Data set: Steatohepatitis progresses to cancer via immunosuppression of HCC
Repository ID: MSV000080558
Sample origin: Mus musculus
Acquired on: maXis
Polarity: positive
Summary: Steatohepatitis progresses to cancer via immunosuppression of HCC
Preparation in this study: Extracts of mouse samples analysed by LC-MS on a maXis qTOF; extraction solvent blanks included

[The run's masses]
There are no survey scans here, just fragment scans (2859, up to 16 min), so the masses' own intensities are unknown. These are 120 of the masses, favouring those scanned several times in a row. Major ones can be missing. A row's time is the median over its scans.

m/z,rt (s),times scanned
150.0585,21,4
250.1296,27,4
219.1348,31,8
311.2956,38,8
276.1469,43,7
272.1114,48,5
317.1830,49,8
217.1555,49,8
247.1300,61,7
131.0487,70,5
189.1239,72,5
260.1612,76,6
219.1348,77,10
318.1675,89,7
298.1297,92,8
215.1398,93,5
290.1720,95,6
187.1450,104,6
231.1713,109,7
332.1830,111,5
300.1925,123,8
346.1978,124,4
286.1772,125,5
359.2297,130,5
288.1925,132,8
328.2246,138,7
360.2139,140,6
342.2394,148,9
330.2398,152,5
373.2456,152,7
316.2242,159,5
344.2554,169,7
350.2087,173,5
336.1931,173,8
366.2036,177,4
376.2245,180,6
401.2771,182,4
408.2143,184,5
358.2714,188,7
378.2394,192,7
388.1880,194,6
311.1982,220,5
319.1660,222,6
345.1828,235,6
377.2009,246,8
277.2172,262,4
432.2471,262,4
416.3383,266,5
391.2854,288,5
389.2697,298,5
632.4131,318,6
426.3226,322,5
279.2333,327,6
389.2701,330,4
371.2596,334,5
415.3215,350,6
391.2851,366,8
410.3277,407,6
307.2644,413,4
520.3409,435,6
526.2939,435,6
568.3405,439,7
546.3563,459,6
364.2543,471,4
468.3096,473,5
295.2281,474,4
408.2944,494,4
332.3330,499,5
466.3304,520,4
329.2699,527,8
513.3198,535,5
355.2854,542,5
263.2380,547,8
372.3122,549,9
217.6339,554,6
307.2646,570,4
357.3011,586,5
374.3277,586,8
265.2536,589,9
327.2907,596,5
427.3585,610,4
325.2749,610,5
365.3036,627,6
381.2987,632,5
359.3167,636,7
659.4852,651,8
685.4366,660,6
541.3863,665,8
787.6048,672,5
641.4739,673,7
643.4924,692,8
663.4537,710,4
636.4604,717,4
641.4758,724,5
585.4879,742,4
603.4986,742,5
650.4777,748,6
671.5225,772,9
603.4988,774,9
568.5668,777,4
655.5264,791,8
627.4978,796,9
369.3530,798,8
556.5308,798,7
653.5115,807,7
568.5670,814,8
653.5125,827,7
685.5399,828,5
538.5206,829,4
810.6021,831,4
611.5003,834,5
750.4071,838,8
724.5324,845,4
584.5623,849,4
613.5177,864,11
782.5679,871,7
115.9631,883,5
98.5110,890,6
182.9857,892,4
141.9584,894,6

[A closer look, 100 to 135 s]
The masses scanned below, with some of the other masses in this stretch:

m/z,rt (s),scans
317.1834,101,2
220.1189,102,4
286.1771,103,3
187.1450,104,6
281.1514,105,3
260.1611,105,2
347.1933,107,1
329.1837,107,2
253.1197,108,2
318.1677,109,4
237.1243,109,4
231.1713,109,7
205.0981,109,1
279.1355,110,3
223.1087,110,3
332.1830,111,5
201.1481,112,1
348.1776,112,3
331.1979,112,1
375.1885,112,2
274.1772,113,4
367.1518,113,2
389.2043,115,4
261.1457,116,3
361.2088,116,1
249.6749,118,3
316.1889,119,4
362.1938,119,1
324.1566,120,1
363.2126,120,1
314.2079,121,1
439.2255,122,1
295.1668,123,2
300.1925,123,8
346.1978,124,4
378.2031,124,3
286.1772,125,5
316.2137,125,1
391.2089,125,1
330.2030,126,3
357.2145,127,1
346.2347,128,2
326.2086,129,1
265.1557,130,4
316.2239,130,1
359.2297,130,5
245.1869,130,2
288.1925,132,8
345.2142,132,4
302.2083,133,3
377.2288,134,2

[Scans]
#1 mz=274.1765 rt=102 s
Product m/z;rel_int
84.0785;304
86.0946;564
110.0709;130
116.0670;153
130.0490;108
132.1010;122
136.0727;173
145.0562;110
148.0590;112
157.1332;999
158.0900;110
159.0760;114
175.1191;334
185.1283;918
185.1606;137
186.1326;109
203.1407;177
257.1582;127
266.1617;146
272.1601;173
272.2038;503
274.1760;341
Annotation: Likely formula C12H23N3O4 ([M+H]+, ion C12H24N3O4+).
Peak assignments:
  110.0709 = C5H8N3+
  130.0490 = C5H8NO3+
  132.1010 = C6H14NO2+
  157.1332 = C8H17N2O+
  159.0760 = C6H11N2O3+
  185.1283 = C9H17N2O2+ (C3H7NO2 lost)
  203.1407 = C12H17N3+•
  274.1760 = precursor

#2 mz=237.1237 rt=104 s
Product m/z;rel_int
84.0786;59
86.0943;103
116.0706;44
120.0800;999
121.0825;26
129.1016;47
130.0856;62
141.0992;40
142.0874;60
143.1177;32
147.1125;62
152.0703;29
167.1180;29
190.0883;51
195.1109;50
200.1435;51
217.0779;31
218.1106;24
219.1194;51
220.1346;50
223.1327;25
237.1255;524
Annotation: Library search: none. Formula candidates: C12H17N2O3+ 0.27. Low-mass fragments fit 120.0800 C8H10N+.

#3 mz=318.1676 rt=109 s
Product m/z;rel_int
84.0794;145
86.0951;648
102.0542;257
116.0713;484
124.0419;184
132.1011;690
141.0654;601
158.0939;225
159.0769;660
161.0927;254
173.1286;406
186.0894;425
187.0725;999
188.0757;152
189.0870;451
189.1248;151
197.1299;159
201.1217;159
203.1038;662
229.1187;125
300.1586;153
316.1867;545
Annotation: Likely formula C13H23N3O6 ([M+H]+, ion C13H24N3O6+).
Peak assignments:
  102.0542 = C4H8NO2+
  116.0713 = C5H10NO2+
  132.1011 = C6H14NO2+
  141.0654 = C6H9N2O2+
  159.0769 = C6H11N2O3+
  173.1286 = C8H17N2O2+
  187.0725 = C10H9N3O+•
  189.0870 = C7H13N2O4+
  189.1248 = C11H15N3+•
  203.1038 = C11H13N3O+•
  229.1187 = C10H17N2O4+ (C3H7NO2 lost)

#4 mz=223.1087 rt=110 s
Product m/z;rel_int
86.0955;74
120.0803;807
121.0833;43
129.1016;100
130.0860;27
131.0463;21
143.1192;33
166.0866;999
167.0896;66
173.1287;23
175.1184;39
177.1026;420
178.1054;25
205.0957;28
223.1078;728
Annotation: Putatively Glycyl-L-phenylalanine (C11H14N2O3, [M+H]+): NCC(=O)NC(Cc1ccccc1)C(=O)O. Class: Organic acids and derivatives > Carboxylic acids and derivatives.
Peak assignments:
  120.0803 = C8H10N+ phenylalanine immonium
  166.0866 = C9H12NO2+ from *NC(Cc1ccccc1)C(=O)O
  177.1026 = C10H13N2O+ (CH2O2 lost)
  205.0957 = C11H13N2O2+ (H2O lost)
  223.1078 = precursor

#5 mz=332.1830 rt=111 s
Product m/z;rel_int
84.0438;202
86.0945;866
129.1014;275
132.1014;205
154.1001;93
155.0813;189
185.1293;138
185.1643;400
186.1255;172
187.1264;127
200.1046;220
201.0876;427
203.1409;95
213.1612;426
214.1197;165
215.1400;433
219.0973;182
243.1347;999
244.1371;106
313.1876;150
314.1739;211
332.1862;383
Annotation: Likely formula C14H25N3O6 ([M+H]+, ion C14H26N3O6+).
Peak assignments:
  84.0438 = C4H6NO+
  129.1014 = C6H13N2O+
  132.1014 = C6H14NO2+
  155.0813 = C7H11N2O2+
  185.1643 = C10H21N2O+
  201.0876 = C8H13N2O4+
  215.1400 = C13H17N3+•
  219.0973 = C8H15N2O5+
  243.1347 = C11H19N2O4+ (C3H7NO2 lost)

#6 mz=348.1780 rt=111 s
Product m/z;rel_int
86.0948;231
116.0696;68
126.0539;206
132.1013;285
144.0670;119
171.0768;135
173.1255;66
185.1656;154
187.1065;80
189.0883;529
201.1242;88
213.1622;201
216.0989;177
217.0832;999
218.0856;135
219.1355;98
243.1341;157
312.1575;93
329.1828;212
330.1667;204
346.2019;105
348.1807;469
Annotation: Likely formula C14H25N3O7 ([M+H]+, ion C14H26N3O7+).
Peak assignments:
  116.0696 = C5H10NO2+
  126.0539 = C6H8NO2+
  132.1013 = C6H14NO2+
  144.0670 = C9H8N2+•
  171.0768 = C7H11N2O3+
  187.1065 = C8H15N2O3+
  189.0883 = C10H11N3O+•
  217.0832 = C11H11N3O2+•
  243.1341 = C11H19N2O4+
  330.1667 = C14H24N3O6+ (H2O lost)

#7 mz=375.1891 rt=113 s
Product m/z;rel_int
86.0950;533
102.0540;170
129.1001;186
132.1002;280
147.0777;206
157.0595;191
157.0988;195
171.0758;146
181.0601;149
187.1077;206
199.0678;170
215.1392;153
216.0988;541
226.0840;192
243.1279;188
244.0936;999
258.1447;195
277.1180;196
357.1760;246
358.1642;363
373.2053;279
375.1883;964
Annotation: Likely formula C15H26N4O7 ([M+H]+, ion C15H27N4O7+).
Peak assignments:
  102.0540 = C4H8NO2+
  157.0595 = C6H9N2O3+
  171.0758 = C7H11N2O3+
  181.0601 = C8H9N2O3+
  187.1077 = C8H15N2O3+
  215.1392 = C10H19N2O3+
  258.1447 = C11H20N3O4+
  277.1180 = C14H17N2O4+
  357.1760 = C15H25N4O6+ (H2O lost)
  375.1883 = precursor

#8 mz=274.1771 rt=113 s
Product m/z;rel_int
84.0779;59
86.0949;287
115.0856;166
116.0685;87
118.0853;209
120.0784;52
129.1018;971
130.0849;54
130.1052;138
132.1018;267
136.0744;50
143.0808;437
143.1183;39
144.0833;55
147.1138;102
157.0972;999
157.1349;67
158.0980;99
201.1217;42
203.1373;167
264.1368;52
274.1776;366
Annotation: Likely formula C12H23N3O4 ([M+H]+, ion C12H24N3O4+).
Peak assignments:
  115.0856 = C5H11N2O+
  118.0853 = C5H12NO2+
  129.1018 = C6H13N2O+
  132.1018 = C6H14NO2+
  136.0744 = C8H10NO+
  143.0808 = C6H11N2O2+
  157.0972 = C7H13N2O2+
  201.1217 = C9H17N2O3+ (C3H7NO lost)
  274.1776 = precursor

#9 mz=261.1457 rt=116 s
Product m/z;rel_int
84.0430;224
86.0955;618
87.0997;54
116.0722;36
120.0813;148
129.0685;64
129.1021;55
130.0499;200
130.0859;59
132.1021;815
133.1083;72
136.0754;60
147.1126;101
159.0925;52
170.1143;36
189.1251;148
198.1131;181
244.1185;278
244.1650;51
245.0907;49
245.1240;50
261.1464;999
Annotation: Level 3: C11H20N2O5 | [M+H]+ | gamma-Glutamylleucine or isomer | CC(C)CC(N=C(O)CCC(N)C(=O)O)C(=O)O. (Organic acids and derivatives > Carboxylic acids and derivatives).
Peak assignments:
  86.0955 = C5H12N+
  130.0499 = C5H8NO3+
  132.1021 = C6H14NO2+
  198.1131 = C10H16NO3+ (CH5NO2 lost)
  244.1185 = C11H18NO5+ (NH3 lost)
  261.1464 = precursor

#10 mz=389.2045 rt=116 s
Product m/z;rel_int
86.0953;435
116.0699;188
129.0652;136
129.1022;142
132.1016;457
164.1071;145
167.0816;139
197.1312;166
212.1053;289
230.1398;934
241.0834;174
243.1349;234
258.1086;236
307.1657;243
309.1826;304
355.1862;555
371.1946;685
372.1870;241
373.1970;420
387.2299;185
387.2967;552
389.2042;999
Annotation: Likely formula C16H28N4O7 ([M+H]+, ion C16H29N4O7+).
Peak assignments:
  86.0953 = C5H12N+
  116.0699 = C5H10NO2+
  129.0652 = C5H9N2O2+
  129.1022 = C6H13N2O+
  132.1016 = C6H14NO2+
  164.1071 = C10H14NO+
  167.0816 = C8H11N2O2+
  230.1398 = C14H18N2O+•
  241.0834 = C13H11N3O2+•
  243.1349 = C14H17N3O+•
  258.1086 = C10H16N3O5+
  389.2042 = precursor

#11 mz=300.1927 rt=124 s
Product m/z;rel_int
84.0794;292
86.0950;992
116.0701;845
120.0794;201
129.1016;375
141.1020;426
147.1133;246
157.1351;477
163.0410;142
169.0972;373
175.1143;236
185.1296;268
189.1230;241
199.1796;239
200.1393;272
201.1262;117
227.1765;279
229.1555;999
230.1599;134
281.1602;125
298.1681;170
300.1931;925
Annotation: Likely formula C14H25N3O4 ([M+H]+, ion C14H26N3O4+).
Peak assignments:
  116.0701 = C5H10NO2+
  129.1016 = C6H13N2O+
  141.1020 = C7H13N2O+
  147.1133 = C6H15N2O2+
  169.0972 = C8H13N2O2+
  189.1230 = C8H17N2O3+
  199.1796 = C11H23N2O+
  200.1393 = C9H18N3O2+
  201.1262 = C12H15N3+•
  229.1555 = C14H19N3+•
  300.1931 = precursor

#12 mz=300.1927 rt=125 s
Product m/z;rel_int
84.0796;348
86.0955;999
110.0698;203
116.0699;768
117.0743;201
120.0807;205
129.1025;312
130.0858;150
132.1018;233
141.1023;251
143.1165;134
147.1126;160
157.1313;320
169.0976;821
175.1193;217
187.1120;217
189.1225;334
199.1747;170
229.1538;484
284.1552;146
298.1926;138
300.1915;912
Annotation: Likely formula C14H25N3O4 ([M+H]+, ion C14H26N3O4+).
Peak assignments:
  86.0955 = C5H12N+
  116.0699 = C5H10NO2+
  120.0807 = C8H10N+
  129.1025 = C6H13N2O+
  130.0858 = C6H12NO2+
  132.1018 = C6H14NO2+
  141.1023 = C7H13N2O+
  147.1126 = C6H15N2O2+
  169.0976 = C8H13N2O2+
  187.1120 = C13H15O+
  189.1225 = C8H17N2O3+
  229.1538 = C11H21N2O3+ (C3H5NO lost)
  300.1915 = precursor

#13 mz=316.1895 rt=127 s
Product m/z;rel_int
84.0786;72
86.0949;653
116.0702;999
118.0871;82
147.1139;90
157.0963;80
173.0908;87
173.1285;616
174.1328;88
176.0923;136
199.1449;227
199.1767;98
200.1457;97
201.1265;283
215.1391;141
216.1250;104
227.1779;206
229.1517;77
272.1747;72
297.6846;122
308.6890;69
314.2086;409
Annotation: Likely formula C14H25N3O5 ([M+H]+, ion C14H26N3O5+).
Peak assignments:
  116.0702 = C5H10NO2+
  157.0963 = C7H13N2O2+
  173.0908 = C7H13N2O3+
  173.1285 = C8H17N2O2+
  176.0923 = C7H14NO4+
  201.1265 = C12H15N3+•
  215.1391 = C10H19N2O3+
  216.1250 = C13H16N2O+•

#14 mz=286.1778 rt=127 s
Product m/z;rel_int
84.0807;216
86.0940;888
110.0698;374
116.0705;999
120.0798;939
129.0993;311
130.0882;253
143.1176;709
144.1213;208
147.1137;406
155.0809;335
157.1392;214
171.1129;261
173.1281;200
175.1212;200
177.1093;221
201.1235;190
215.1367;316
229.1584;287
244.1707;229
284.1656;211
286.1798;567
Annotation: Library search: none. No confident formula. Low-mass fragments fit 120.0798 C8H10N+, 116.0705 C5H10NO2+, 84.0807 C5H10N+.

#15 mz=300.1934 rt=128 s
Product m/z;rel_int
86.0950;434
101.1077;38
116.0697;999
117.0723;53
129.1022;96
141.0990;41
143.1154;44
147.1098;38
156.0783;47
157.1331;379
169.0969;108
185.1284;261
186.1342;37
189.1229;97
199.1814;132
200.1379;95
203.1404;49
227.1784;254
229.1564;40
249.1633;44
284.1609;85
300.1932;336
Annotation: Likely formula C14H25N3O4 ([M+H]+, ion C14H26N3O4+). This scan alone may not settle the call.
Possible structures for C14H25N3O4 [M+H]+ (probability):
  Ala-Ile-Pro, CCC(C)C(NC(=O)C(C)N)C(=O)N1CCCC1C(=O)O 0.07
  Ala-Leu-Pro, CC(C)CC(NC(=O)C(C)N)C(=O)N1CCCC1C(=O)O 0.05
  Leu-Ala-Pro, CC(C)CC(N)C(=O)NC(C)C(=O)N1CCCC1C(=O)O 0.04
  none of these 0.84
Peak assignments:
  116.0697 = C5H10NO2+
  129.1022 = C6H13N2O+
  157.1331 = C8H17N2O+
  169.0969 = C8H13N2O2+
  185.1284 = C9H17N2O2+
  189.1229 = C8H17N2O3+
  200.1379 = C9H18N3O2+
  284.1609 = C13H22N3O4+ (CH4 lost)
  300.1932 = precursor

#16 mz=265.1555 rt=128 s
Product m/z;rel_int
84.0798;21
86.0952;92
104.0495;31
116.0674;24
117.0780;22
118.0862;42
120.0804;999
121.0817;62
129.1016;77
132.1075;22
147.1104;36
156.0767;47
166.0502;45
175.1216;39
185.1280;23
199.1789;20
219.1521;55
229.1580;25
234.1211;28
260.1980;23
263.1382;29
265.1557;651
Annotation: [M+H]+ of C14H20N2O3; probably Phenylalanylvaline, CC(C)C(NC(=O)C(N)Cc1ccccc1)C(=O)O or a near isomer. Likely class: Carboxylic acids and derivatives.
Peak assignments:
  118.0862 = C5H12NO2+
  120.0804 = C8H10N+
  129.1016 = C6H13N2O+
  166.0502 = C8H8NO3+ (C6H13N lost)
  265.1557 = precursor

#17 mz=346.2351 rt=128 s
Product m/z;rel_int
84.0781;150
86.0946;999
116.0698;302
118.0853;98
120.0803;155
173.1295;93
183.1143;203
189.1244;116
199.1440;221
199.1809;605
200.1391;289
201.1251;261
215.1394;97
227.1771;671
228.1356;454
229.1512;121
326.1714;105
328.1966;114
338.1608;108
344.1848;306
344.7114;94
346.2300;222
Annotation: Ion formula C16H32N3O5+; adduct and structure open. This scan alone may not settle the call.

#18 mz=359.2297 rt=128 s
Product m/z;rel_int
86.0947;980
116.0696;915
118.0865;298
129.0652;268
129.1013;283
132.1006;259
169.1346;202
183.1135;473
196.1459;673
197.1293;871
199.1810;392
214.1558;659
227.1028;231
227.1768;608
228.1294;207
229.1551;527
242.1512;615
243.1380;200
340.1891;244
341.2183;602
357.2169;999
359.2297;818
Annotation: Ion formula C16H31N4O5+; adduct and structure open.
Peak assignments:
  116.0696 = C5H10NO2+
  118.0865 = C5H12NO2+
  129.0652 = C5H9N2O2+
  129.1013 = C6H13N2O+
  199.1810 = C11H23N2O+
  227.1028 = C10H15N2O4+
  229.1551 = C11H21N2O3+
  341.2183 = C16H29N4O4+ (H2O lost)
  359.2297 = precursor

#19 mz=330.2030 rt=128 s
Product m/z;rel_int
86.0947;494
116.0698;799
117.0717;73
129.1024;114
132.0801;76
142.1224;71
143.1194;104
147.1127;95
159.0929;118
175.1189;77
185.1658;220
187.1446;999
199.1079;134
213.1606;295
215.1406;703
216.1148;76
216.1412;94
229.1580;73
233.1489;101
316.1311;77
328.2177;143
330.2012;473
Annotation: Likely formula C15H27N3O5 ([M+H]+, ion C15H28N3O5+). Likely class: Carboxylic acids and derivatives. This scan alone may not settle the call.
Possible structures for C15H27N3O5 [M+H]+ (probability):
  Thr-Leu-Pro, CC(C)CC(NC(=O)C(N)C(C)O)C(=O)N1CCCC1C(=O)O 0.07
  Thr-Ile-Pro, CCC(C)C(NC(=O)C(N)C(C)O)C(=O)N1CCCC1C(=O)O 0.05
  none of these 0.88
Peak assignments:
  116.0698 = C5H10NO2+
  129.1024 = C6H13N2O+
  132.0801 = C9H10N+
  142.1224 = C8H16NO+
  147.1127 = C6H15N2O2+
  187.1446 = C9H19N2O2+
  199.1079 = C9H15N2O3+
  215.1406 = C13H17N3+•
  233.1489 = C10H21N2O4+ (C5H7NO lost)
  330.2012 = precursor

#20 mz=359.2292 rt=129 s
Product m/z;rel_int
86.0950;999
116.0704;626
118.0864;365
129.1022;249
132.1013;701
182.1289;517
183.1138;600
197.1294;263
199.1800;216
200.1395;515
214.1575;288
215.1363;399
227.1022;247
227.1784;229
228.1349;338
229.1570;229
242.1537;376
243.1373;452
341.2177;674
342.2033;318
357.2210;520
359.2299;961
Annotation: Likely formula C16H30N4O5 ([M+H]+, ion C16H31N4O5+).
Peak assignments:
  116.0704 = C5H10NO2+
  118.0864 = C5H12NO2+
  129.1022 = C6H13N2O+
  132.1013 = C6H14NO2+
  182.1289 = C9H16N3O+
  199.1800 = C11H23N2O+
  200.1395 = C9H18N3O2+
  214.1575 = C15H20N+
  227.1022 = C10H15N2O4+
  229.1570 = C14H19N3+•
  243.1373 = C14H17N3O+•
  341.2177 = C16H29N4O4+ (H2O lost)
  342.2033 = C16H28N3O5+ (NH3 lost)
  359.2299 = precursor

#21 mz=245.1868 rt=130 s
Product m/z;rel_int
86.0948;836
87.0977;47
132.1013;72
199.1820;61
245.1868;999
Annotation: Ion formula C12H25N2O3+; adduct and structure open. This scan alone may not settle the call.

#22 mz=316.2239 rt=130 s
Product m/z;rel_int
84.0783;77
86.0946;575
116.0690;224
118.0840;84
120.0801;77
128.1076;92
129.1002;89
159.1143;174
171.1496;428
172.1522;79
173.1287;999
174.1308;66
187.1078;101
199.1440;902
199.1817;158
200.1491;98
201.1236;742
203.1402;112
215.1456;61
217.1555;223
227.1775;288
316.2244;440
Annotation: Likely formula C15H29N3O4 ([M+H]+, ion C15H30N3O4+). This scan alone may not settle the call.
Peak assignments:
  120.0801 = C8H10N+
  128.1076 = C7H14NO+
  171.1496 = C9H19N2O+
  173.1287 = C8H17N2O2+
  187.1078 = C8H15N2O3+
  199.1440 = C10H19N2O2+
  201.1236 = C9H17N2O3+
  203.1402 = C12H17N3+•
  316.2244 = precursor

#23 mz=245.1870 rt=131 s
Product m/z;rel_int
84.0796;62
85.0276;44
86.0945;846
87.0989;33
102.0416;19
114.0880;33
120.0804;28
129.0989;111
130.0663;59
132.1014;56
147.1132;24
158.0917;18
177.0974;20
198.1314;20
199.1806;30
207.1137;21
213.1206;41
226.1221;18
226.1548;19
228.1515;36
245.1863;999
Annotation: Ion formula C12H25N2O3+; adduct and structure open. This scan alone may not settle the call.

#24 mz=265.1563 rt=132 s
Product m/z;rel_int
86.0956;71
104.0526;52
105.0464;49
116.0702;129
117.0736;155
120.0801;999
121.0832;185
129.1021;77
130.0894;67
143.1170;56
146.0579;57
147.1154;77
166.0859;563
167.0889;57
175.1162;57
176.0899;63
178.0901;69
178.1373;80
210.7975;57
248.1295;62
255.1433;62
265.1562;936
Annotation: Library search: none. Formula candidates: C14H21N2O3+ 0.41. Low-mass fragments fit 129.1021 C6H13N2O+, 116.0702 C5H10NO2+, 86.0956 C5H12N+.

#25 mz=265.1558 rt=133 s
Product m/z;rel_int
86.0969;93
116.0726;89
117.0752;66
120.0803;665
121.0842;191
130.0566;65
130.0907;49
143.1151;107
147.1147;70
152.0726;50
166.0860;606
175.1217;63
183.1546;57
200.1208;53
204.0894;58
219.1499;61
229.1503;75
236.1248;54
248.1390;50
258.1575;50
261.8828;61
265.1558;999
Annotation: Likely formula C14H20N2O3 ([M+H]+, ion C14H21N2O3+). Likely class: Carboxylic acids and derivatives.
Peak assignments:
  86.0969 = C5H12N+
  120.0803 = C8H10N+
  166.0860 = C9H12NO2+ (C5H9NO lost)
  175.1217 = C11H15N2+ (C3H6O3 lost)
  219.1499 = C13H19N2O+ (CH2O2 lost)
  265.1558 = precursor

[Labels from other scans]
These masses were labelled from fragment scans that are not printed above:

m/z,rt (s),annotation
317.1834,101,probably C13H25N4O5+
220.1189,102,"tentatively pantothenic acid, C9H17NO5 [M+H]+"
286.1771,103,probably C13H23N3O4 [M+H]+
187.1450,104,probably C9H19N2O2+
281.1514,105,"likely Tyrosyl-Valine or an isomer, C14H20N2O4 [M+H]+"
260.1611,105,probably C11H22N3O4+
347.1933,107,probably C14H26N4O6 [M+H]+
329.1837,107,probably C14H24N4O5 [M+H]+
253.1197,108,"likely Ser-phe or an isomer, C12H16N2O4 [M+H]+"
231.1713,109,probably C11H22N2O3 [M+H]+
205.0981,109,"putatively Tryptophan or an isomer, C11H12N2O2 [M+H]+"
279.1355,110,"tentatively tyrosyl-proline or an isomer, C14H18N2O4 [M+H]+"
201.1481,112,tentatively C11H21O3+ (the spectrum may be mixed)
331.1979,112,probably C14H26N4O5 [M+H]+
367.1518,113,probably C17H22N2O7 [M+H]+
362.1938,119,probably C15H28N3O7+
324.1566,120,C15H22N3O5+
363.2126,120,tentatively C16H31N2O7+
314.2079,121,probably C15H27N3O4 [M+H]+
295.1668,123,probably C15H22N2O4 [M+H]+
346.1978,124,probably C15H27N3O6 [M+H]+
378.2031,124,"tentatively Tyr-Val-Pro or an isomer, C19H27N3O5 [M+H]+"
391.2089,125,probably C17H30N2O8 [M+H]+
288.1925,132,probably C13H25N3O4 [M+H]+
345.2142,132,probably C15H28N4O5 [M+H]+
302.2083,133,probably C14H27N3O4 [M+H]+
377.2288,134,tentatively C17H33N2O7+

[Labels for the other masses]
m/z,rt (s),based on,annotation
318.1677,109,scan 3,probably C13H23N3O6 [M+H]+
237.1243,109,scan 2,unlabelled
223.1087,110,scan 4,"putatively Glycyl-L-phenylalanine, C11H14N2O3 [M+H]+"
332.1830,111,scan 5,probably C14H25N3O6 [M+H]+
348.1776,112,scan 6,probably C14H25N3O7 [M+H]+
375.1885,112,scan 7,probably C15H26N4O7 [M+H]+
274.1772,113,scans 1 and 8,probably C12H23N3O4 [M+H]+
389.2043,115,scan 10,probably C16H28N4O7 [M+H]+
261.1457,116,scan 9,"tentatively gamma-Glutamylleucine or an isomer, C11H20N2O5 [M+H]+"
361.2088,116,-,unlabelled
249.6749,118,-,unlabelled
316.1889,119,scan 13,probably C14H25N3O5 [M+H]+
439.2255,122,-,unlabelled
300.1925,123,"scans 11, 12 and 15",probably C14H25N3O4 [M+H]+
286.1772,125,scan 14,unlabelled
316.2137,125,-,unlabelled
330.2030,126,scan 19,probably C15H27N3O5 [M+H]+
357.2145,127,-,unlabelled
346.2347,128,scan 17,probably C16H32N3O5+
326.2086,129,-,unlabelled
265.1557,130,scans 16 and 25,"likely Phenylalanylvaline or an isomer, C14H20N2O3 [M+H]+"
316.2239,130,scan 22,probably C15H29N3O4 [M+H]+
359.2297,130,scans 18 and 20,probably C16H30N4O5 [M+H]+
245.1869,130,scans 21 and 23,probably C12H25N2O3+